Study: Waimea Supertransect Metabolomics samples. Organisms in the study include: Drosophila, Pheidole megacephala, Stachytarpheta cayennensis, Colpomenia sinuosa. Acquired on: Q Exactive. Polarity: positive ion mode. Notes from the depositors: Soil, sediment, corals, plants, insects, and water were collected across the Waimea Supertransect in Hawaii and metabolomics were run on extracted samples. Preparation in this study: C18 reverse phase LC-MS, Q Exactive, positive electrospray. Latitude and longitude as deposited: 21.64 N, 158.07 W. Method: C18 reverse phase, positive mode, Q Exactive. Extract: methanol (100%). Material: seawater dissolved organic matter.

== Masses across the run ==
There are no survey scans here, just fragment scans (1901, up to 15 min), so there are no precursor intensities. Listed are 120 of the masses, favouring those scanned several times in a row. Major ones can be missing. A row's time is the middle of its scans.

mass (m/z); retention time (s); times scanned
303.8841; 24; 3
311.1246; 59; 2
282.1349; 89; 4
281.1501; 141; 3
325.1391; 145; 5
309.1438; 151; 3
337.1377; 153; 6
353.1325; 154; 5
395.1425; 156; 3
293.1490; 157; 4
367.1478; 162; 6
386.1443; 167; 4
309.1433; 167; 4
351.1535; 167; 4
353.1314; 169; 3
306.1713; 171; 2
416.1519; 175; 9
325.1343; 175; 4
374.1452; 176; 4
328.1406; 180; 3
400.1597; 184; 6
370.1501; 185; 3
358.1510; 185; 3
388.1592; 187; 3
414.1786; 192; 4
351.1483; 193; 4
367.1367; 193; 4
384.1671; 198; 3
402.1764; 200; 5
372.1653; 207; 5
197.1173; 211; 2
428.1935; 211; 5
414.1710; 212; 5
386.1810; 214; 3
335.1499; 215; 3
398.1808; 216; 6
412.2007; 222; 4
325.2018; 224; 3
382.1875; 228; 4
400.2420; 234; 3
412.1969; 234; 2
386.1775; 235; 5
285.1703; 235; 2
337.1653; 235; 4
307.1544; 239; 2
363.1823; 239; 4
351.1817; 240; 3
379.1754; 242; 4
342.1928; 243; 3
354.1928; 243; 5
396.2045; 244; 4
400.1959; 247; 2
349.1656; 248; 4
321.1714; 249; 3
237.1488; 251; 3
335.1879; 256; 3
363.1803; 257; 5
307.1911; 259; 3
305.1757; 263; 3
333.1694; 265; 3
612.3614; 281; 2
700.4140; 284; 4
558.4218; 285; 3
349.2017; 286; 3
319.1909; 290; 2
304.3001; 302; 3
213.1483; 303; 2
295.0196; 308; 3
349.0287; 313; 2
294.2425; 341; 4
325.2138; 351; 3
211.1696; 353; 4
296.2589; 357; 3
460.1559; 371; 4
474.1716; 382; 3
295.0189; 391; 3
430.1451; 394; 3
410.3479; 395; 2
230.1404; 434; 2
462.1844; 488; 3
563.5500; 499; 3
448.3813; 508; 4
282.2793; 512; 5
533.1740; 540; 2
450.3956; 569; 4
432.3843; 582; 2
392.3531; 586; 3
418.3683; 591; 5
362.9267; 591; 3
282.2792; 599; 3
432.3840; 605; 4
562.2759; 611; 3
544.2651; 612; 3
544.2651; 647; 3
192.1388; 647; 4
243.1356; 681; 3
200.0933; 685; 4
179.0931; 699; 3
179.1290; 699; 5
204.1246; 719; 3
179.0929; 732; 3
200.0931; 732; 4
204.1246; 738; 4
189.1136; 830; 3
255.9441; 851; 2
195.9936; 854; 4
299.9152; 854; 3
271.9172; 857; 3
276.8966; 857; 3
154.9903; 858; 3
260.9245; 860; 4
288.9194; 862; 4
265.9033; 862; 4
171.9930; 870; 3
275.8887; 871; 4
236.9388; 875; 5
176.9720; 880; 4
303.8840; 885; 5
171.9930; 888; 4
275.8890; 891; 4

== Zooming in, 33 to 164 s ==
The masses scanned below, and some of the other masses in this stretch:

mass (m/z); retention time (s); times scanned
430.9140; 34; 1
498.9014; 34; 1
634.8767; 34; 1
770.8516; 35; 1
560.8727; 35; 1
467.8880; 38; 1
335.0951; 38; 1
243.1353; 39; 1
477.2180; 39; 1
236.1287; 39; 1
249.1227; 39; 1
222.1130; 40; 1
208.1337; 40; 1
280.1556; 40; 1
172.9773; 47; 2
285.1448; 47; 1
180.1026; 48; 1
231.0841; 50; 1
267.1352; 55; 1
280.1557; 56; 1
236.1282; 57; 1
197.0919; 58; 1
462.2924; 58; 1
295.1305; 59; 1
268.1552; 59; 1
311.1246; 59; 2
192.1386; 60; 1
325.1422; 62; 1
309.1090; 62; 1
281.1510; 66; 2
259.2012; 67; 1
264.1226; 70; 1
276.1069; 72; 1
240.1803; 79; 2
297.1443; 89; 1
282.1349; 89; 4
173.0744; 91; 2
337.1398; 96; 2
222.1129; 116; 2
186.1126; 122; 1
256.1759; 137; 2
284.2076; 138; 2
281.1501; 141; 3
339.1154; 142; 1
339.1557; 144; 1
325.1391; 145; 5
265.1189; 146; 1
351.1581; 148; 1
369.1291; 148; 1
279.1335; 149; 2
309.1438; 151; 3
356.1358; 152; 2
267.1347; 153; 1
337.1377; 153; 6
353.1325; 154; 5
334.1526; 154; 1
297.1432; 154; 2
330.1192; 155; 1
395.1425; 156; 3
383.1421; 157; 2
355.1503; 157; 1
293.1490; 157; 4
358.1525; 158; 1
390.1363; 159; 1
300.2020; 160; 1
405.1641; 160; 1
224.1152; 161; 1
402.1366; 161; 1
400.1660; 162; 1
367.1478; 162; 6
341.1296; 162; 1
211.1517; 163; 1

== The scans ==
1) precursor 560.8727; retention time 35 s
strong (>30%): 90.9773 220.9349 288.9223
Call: Likely inorganic or metal-containing ion. Estimated probability 0.80.

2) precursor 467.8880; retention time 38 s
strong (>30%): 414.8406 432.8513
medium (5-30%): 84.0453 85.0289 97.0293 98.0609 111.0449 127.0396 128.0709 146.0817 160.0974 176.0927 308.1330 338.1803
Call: Losses from the precursor: H2O + NH3 to 432.8513. By mass alone: 160.0974 C7H14NO3+, 146.0817 C6H12NO3+, 127.0396 C6H7O3+, 111.0449 C6H7O2+, 98.0609 C5H8NO+, 97.0293 C5H5O2+, 85.0289 C4H5O2+, 84.0453 C4H6NO+.

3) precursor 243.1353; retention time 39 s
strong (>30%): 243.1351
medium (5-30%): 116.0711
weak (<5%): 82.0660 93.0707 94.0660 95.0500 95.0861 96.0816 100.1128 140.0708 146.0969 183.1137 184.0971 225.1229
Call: Losses from the precursor: C2H4O2 to 183.1137. By mass alone: 116.0711 C5H10NO2+, 100.1128 C6H14N+, 96.0816 C6H10N+, 95.0861 C7H11+, 95.0500 C6H7O+, 94.0660 C6H8N+, 93.0707 C7H9+, 82.0660 C5H8N+.

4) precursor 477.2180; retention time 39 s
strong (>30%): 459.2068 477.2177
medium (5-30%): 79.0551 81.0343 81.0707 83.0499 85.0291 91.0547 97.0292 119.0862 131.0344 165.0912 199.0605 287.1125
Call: Candidate ion formulas, none certain: C22H39O7P2+ 0.41. By mass alone: 119.0862 C9H11+, 97.0292 C5H5O2+, 91.0547 C7H7+, 85.0291 C4H5O2+, 83.0499 C5H7O+, 81.0707 C6H9+, 81.0343 C5H5O+, 79.0551 C6H7+. Often a marker: 91.0547 (benzyl or tropylium); isomers are possible.

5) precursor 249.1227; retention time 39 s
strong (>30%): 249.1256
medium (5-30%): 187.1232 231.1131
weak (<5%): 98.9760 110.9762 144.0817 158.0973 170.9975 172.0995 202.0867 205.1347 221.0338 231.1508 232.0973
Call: Candidate ion formulas, none certain: C13H17N2O3+ 0.89. The first would be C13H16N2O3 as [M+H]+. Assuming C13H17N2O3+: fragments: 232.0973 C13H14NO3+, 231.1131 C13H15N2O2+, 205.1347 C12H17N2O+, 202.0867 C12H12NO2+, 187.1232 C12H15N2+, 158.0973 C11H12N+, 144.0817 C10H10N+. Losses from the precursor: NH3 to 232.0973, H2O to 231.1131, CO2 to 205.1347.

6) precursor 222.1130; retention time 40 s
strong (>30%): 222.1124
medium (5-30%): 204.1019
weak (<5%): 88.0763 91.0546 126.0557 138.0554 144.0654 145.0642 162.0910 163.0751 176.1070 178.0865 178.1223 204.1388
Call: Tentative composition C12H16NO3+. Estimated probability 0.65.
Annotated peaks: m/z 88.0763 C4H10NO+ loss of C8H6O2; m/z 91.0546 C7H7+ loss of C5H9NO3; m/z 126.0557 C6H8NO2+ loss of C6H8O; m/z 138.0554 C7H8NO2+ loss of C5H8O; m/z 144.0654 C6H10NO3+ loss of C6H6; m/z 162.0910 C10H12NO+ loss of C2H4O2; m/z 163.0751 C10H11O2+ loss of C2H5NO; m/z 176.1070 C11H14NO+ loss of CH2O2; m/z 178.0865 C10H12NO2+ loss of C2H4O; m/z 204.1019 C12H14NO2+ loss of H2O; m/z 222.1124 C12H16NO3+ precursor

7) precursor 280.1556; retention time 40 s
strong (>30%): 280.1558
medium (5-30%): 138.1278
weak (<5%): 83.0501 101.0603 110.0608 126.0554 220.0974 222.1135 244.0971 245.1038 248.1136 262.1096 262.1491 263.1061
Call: By mass alone: 138.1278 C9H16N+, 126.0554 C6H8NO2+, 110.0608 C6H8NO+, 101.0603 C5H9O2+, 83.0501 C5H7O+.

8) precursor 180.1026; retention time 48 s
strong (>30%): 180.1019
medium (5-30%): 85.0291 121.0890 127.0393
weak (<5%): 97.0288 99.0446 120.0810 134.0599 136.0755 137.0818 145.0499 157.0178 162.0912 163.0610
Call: Losses from the precursor: C2H4O2 to 120.0810. By mass alone: 120.0810 C8H10N+, 99.0446 C5H7O2+, 97.0288 C5H5O2+, 85.0291 C4H5O2+.

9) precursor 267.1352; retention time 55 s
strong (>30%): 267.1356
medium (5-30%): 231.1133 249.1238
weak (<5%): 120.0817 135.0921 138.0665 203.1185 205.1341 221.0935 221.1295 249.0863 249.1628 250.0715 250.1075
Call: Likely formula C13H18N2O4 ([M+H]+, ion C13H19N2O4+). Estimated probability 0.72.
Annotated peaks: m/z 120.0817 C8H10N+ loss of C5H9NO4; m/z 135.0921 C8H11N2+ loss of C5H8O4; m/z 203.1185 C12H15N2O+ loss of CH2O2 + H2O; m/z 205.1341 C12H17N2O+ loss of CH2O3; m/z 221.0935 C11H13N2O3+ loss of C2H6O; m/z 221.1295 C12H17N2O2+ loss of CH2O2; m/z 231.1133 C13H15N2O2+ loss of 2 H2O; m/z 249.1238 C13H17N2O3+ loss of H2O; m/z 250.1075 C13H16NO4+ loss of NH3; m/z 267.1356 C13H19N2O4+ precursor

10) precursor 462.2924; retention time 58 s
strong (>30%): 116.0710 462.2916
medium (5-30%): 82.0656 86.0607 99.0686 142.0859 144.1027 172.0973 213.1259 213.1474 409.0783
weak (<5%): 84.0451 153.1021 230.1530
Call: By mass alone: 144.1027 C7H14NO2+, 116.0710 C5H10NO2+, 86.0607 C4H8NO+, 84.0451 C4H6NO+, 82.0656 C5H8N+.

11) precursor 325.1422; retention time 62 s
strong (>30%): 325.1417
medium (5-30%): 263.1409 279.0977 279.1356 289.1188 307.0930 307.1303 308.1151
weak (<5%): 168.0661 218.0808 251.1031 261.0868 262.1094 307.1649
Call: Unknown.

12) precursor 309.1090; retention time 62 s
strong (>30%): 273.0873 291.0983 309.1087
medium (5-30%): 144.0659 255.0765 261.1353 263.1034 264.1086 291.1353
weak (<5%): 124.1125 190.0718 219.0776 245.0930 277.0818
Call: Likely formula C14H16N2O6 ([M+H]+, ion C14H17N2O6+). Estimated probability 0.86.
Annotated peaks: m/z 124.1125 C8H14N+ loss of C6H3NO6; m/z 144.0659 C6H10NO3+ loss of C8H7NO3; m/z 190.0718 C7H12NO5+ loss of C7H5NO; m/z 219.0776 C11H11N2O3+ loss of C3H6O3; m/z 245.0930 C13H13N2O3+ loss of CH2O2 + H2O; m/z 255.0765 C14H11N2O3+ loss of 3 H2O; m/z 263.1034 C13H15N2O4+ loss of CH2O2; m/z 273.0873 C14H13N2O4+ loss of 2 H2O; m/z 277.0818 C13H13N2O5+ loss of CH4O; m/z 291.0983 C14H15N2O5+ loss of H2O; m/z 309.1087 C14H17N2O6+ precursor

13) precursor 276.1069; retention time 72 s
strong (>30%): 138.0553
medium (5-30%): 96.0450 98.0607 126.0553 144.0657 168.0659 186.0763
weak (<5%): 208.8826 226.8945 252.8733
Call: [M+H-H2O]+ of C11H19NO8, probably N-Acetylmuramic Acid, CC(=O)NC1C(O)OC(CO)C(O)C1OC(C)C(=O)O. Estimated probability 0.77. Likely class: Organooxygen compounds.
Annotated peaks: m/z 96.0450 C5H6NO+ loss of C6H12O6; m/z 98.0607 C5H8NO+ loss of C6H10O6; m/z 126.0553 C6H8NO2+ loss of C5H10O5; m/z 138.0553 C7H8NO2+ loss of C4H10O5; m/z 144.0657 C6H10NO3+ loss of C5H8O4; m/z 168.0659 C8H10NO3+ loss of C3H8O4; m/z 186.0763 C8H12NO4+ loss of C3H6O3
Chance of each structure: N-Acetylmuramic Acid, CC(=O)NC1C(O)OC(CO)C(O)C1OC(C)C(=O)O as [M+H-H2O]+: 77%; CC(O)=NC1C2OCC(O2)C(O)C1OC(C)C(=O)O as [M+H]+: 13%; none of these: 10%

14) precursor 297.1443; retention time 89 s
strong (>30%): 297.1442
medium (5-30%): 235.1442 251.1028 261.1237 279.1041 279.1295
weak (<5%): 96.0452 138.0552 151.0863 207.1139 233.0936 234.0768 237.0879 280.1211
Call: Tentative composition C14H21N2O5+. Estimated probability 0.76.
Annotated peaks: m/z 96.0452 C5H6NO+; m/z 138.0552 C7H8NO2+ loss of C7H13NO3; m/z 151.0863 C8H11N2O+ loss of C6H10O4; m/z 207.1139 C11H15N2O2+ loss of C3H6O3; m/z 233.0936 C12H13N2O3+; m/z 234.0768 C12H12NO4+; m/z 235.1442 C13H19N2O2+ loss of CH2O3; m/z 237.0879 C11H13N2O4+ loss of C3H8O; m/z 251.1028 C12H15N2O4+ loss of C2H6O; m/z 261.1237 C14H17N2O3+ loss of 2 H2O; m/z 297.1442 C14H21N2O5+ precursor

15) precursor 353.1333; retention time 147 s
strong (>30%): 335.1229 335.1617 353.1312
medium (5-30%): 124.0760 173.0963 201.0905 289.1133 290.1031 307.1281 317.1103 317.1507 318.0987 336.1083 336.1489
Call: Likely metal adduct ion. Estimated probability 0.63.

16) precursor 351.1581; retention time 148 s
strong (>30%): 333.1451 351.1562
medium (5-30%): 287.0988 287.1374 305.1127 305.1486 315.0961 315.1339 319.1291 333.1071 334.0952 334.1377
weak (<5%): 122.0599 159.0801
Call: No confident match or formula.

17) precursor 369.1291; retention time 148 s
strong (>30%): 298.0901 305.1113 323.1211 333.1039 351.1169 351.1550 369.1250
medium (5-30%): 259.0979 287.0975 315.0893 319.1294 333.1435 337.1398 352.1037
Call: Losses from the precursor: NH3 to 352.1037.

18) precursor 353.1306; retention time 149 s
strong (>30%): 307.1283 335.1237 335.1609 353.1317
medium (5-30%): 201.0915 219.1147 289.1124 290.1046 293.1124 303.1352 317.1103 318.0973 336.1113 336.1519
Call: Likely metal adduct ion. Estimated probability 0.63.

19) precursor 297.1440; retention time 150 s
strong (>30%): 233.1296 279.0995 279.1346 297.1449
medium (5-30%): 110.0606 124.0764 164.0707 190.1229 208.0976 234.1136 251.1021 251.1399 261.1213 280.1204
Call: Tentative composition C14H21N2O5+. Estimated probability 0.61.
Annotated peaks: m/z 110.0606 C6H8NO+ loss of C8H13NO4; m/z 124.0764 C7H10NO+ loss of C7H11NO4; m/z 164.0707 C9H10NO2+ loss of C5H11NO3; m/z 190.1229 C12H16NO+ loss of C2H5NO4; m/z 208.0976 C11H14NO3+ loss of C3H7NO2; m/z 233.1296 C13H17N2O2+ loss of CH2O2 + H2O; m/z 234.1136 C13H16NO3+ loss of CH5NO2; m/z 251.1399 C13H19N2O3+ loss of CH2O2; m/z 279.1346 C14H19N2O4+ loss of H2O; m/z 280.1204 C14H18NO5+ loss of NH3; m/z 297.1449 C14H21N2O5+ precursor

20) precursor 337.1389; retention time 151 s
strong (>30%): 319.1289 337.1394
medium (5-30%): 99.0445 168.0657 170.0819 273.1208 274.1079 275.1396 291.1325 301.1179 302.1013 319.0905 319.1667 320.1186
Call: Likely formula C16H20N2O6 ([M+H]+, ion C16H21N2O6+). Estimated probability 0.75.
Annotated peaks: m/z 99.0445 C5H7O2+; m/z 168.0657 C8H10NO3+ loss of C8H11NO3; m/z 170.0819 C8H12NO3+ loss of C8H9NO3; m/z 273.1208 C12H19NO6+•; m/z 274.1079 C15H16NO4+ loss of CH5NO2; m/z 275.1396 C15H19N2O3+ loss of CH2O3; m/z 319.1289 C16H19N2O5+ loss of H2O; m/z 337.1394 C16H21N2O6+ precursor

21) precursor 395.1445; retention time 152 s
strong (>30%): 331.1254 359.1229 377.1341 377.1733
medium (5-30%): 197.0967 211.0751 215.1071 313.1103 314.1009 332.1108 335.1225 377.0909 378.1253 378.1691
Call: Tentative composition C19H19N6O4+. A better scan would help confirm this.

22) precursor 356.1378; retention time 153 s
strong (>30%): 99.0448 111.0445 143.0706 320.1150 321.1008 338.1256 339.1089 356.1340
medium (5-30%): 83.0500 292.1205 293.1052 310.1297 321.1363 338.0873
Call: Losses from the precursor: H2O + NH3 to 321.1008. By mass alone: 111.0445 C6H7O2+, 99.0448 C5H7O2+, 83.0500 C5H7O+.

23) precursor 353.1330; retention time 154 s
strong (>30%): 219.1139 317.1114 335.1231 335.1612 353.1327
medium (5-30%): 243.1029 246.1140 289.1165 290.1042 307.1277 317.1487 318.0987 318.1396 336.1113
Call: Tentative composition C16H21N2O7+. A better scan would help confirm this.

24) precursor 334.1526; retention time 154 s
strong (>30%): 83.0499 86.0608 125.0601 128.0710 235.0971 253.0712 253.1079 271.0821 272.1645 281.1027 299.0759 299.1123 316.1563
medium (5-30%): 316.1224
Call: By mass alone: 128.0710 C6H10NO2+, 125.0601 C7H9O2+, 86.0608 C4H8NO+, 83.0499 C5H7O+.

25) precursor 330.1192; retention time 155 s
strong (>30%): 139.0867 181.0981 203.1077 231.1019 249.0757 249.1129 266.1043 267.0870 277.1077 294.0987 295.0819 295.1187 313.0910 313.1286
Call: Tentative composition C14H20NO8+. Estimated probability 0.77.
Annotated peaks: m/z 203.1077 C13H15O2+ loss of CH5NO6; m/z 249.0757 C13H13O5+; m/z 266.1043 C13H16NO5+ loss of CH2O2 + H2O; m/z 267.0870 C13H15O6+ loss of CH5NO2; m/z 294.0987 C14H16NO6+ loss of 2 H2O; m/z 295.0819 C14H15O7+ loss of H2O + NH3

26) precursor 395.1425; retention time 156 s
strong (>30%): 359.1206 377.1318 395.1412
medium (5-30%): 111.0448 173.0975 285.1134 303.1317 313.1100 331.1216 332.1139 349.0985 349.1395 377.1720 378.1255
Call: By mass alone: 111.0448 C6H7O2+.

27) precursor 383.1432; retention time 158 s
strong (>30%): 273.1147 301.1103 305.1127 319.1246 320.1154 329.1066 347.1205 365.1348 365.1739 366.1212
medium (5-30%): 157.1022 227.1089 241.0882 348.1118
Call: Losses from the precursor: H2O to 365.1348. By mass alone: 157.1022 C12H13+.

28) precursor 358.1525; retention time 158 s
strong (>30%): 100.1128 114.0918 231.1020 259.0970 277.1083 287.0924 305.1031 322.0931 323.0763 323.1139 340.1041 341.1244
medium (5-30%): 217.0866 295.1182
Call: By mass alone: 114.0918 C6H12NO+, 100.1128 C6H14N+.

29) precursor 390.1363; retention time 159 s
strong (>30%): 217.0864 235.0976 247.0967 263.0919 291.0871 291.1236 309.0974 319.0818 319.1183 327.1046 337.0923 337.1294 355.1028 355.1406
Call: No annotation.

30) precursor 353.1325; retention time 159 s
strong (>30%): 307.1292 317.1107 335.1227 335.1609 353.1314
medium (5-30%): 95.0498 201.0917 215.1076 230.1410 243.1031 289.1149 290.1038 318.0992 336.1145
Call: Likely metal adduct ion. Estimated probability 0.63.

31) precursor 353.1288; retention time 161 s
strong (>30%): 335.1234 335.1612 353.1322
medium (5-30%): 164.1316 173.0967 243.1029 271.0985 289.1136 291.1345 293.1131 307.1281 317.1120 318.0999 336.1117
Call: Likely metal adduct ion. Estimated probability 0.63.

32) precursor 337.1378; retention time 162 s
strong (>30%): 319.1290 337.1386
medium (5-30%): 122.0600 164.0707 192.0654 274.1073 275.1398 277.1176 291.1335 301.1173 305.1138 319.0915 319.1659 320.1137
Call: Candidate ion formulas, none certain: C14H22N2NaO6+ 0.11. Losses from the precursor: H2O to 319.1290, 2 H2O to 301.1173, CH2O2 to 291.1335, C2H4O2 to 277.1176.

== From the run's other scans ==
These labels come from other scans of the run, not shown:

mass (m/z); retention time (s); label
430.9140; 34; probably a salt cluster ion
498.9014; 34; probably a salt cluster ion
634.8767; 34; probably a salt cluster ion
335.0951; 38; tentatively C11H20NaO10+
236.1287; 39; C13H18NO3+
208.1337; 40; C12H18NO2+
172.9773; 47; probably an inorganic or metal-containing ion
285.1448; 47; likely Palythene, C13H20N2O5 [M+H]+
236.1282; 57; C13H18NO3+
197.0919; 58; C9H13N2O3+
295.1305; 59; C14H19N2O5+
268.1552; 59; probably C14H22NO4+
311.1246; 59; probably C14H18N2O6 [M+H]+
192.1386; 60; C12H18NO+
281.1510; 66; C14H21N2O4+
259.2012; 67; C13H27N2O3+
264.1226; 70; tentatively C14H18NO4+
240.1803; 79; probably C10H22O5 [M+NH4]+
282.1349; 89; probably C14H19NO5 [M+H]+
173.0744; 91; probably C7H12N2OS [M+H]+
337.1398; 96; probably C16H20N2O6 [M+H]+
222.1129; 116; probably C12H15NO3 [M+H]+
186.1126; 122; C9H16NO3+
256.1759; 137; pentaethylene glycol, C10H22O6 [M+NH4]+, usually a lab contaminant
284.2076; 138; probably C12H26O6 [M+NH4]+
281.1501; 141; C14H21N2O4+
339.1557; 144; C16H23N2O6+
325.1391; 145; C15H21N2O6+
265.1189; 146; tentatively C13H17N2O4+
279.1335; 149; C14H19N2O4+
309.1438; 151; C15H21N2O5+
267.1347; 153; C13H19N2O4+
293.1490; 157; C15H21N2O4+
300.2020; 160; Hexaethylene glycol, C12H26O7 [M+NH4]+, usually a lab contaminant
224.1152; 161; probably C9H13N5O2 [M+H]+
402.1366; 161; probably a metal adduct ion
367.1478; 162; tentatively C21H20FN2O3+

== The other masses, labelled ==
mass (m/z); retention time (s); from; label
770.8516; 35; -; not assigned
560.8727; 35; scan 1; probably an inorganic or metal-containing ion
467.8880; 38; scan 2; not assigned
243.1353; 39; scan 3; not assigned
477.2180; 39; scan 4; not assigned
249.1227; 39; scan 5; not assigned
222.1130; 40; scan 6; tentatively C12H16NO3+
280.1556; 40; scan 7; not assigned
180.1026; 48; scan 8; not assigned
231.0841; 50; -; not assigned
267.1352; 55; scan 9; probably C13H18N2O4 [M+H]+
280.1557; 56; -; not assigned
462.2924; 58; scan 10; not assigned
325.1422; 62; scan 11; not assigned
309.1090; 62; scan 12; probably C14H16N2O6 [M+H]+
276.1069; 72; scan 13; likely N-Acetylmuramic Acid, C11H19NO8 [M+H-H2O]+
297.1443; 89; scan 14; tentatively C14H21N2O5+
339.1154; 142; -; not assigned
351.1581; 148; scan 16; not assigned
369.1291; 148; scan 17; not assigned
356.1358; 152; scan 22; not assigned
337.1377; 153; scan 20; probably C16H20N2O6 [M+H]+
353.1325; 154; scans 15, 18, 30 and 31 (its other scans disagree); probably a metal adduct ion
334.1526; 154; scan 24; not assigned
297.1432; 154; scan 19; tentatively C14H21N2O5+
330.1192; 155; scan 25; tentatively C14H20NO8+
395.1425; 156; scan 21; tentatively C19H19N6O4+
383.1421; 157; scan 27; not assigned
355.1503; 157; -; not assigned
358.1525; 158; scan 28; not assigned
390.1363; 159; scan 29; not assigned
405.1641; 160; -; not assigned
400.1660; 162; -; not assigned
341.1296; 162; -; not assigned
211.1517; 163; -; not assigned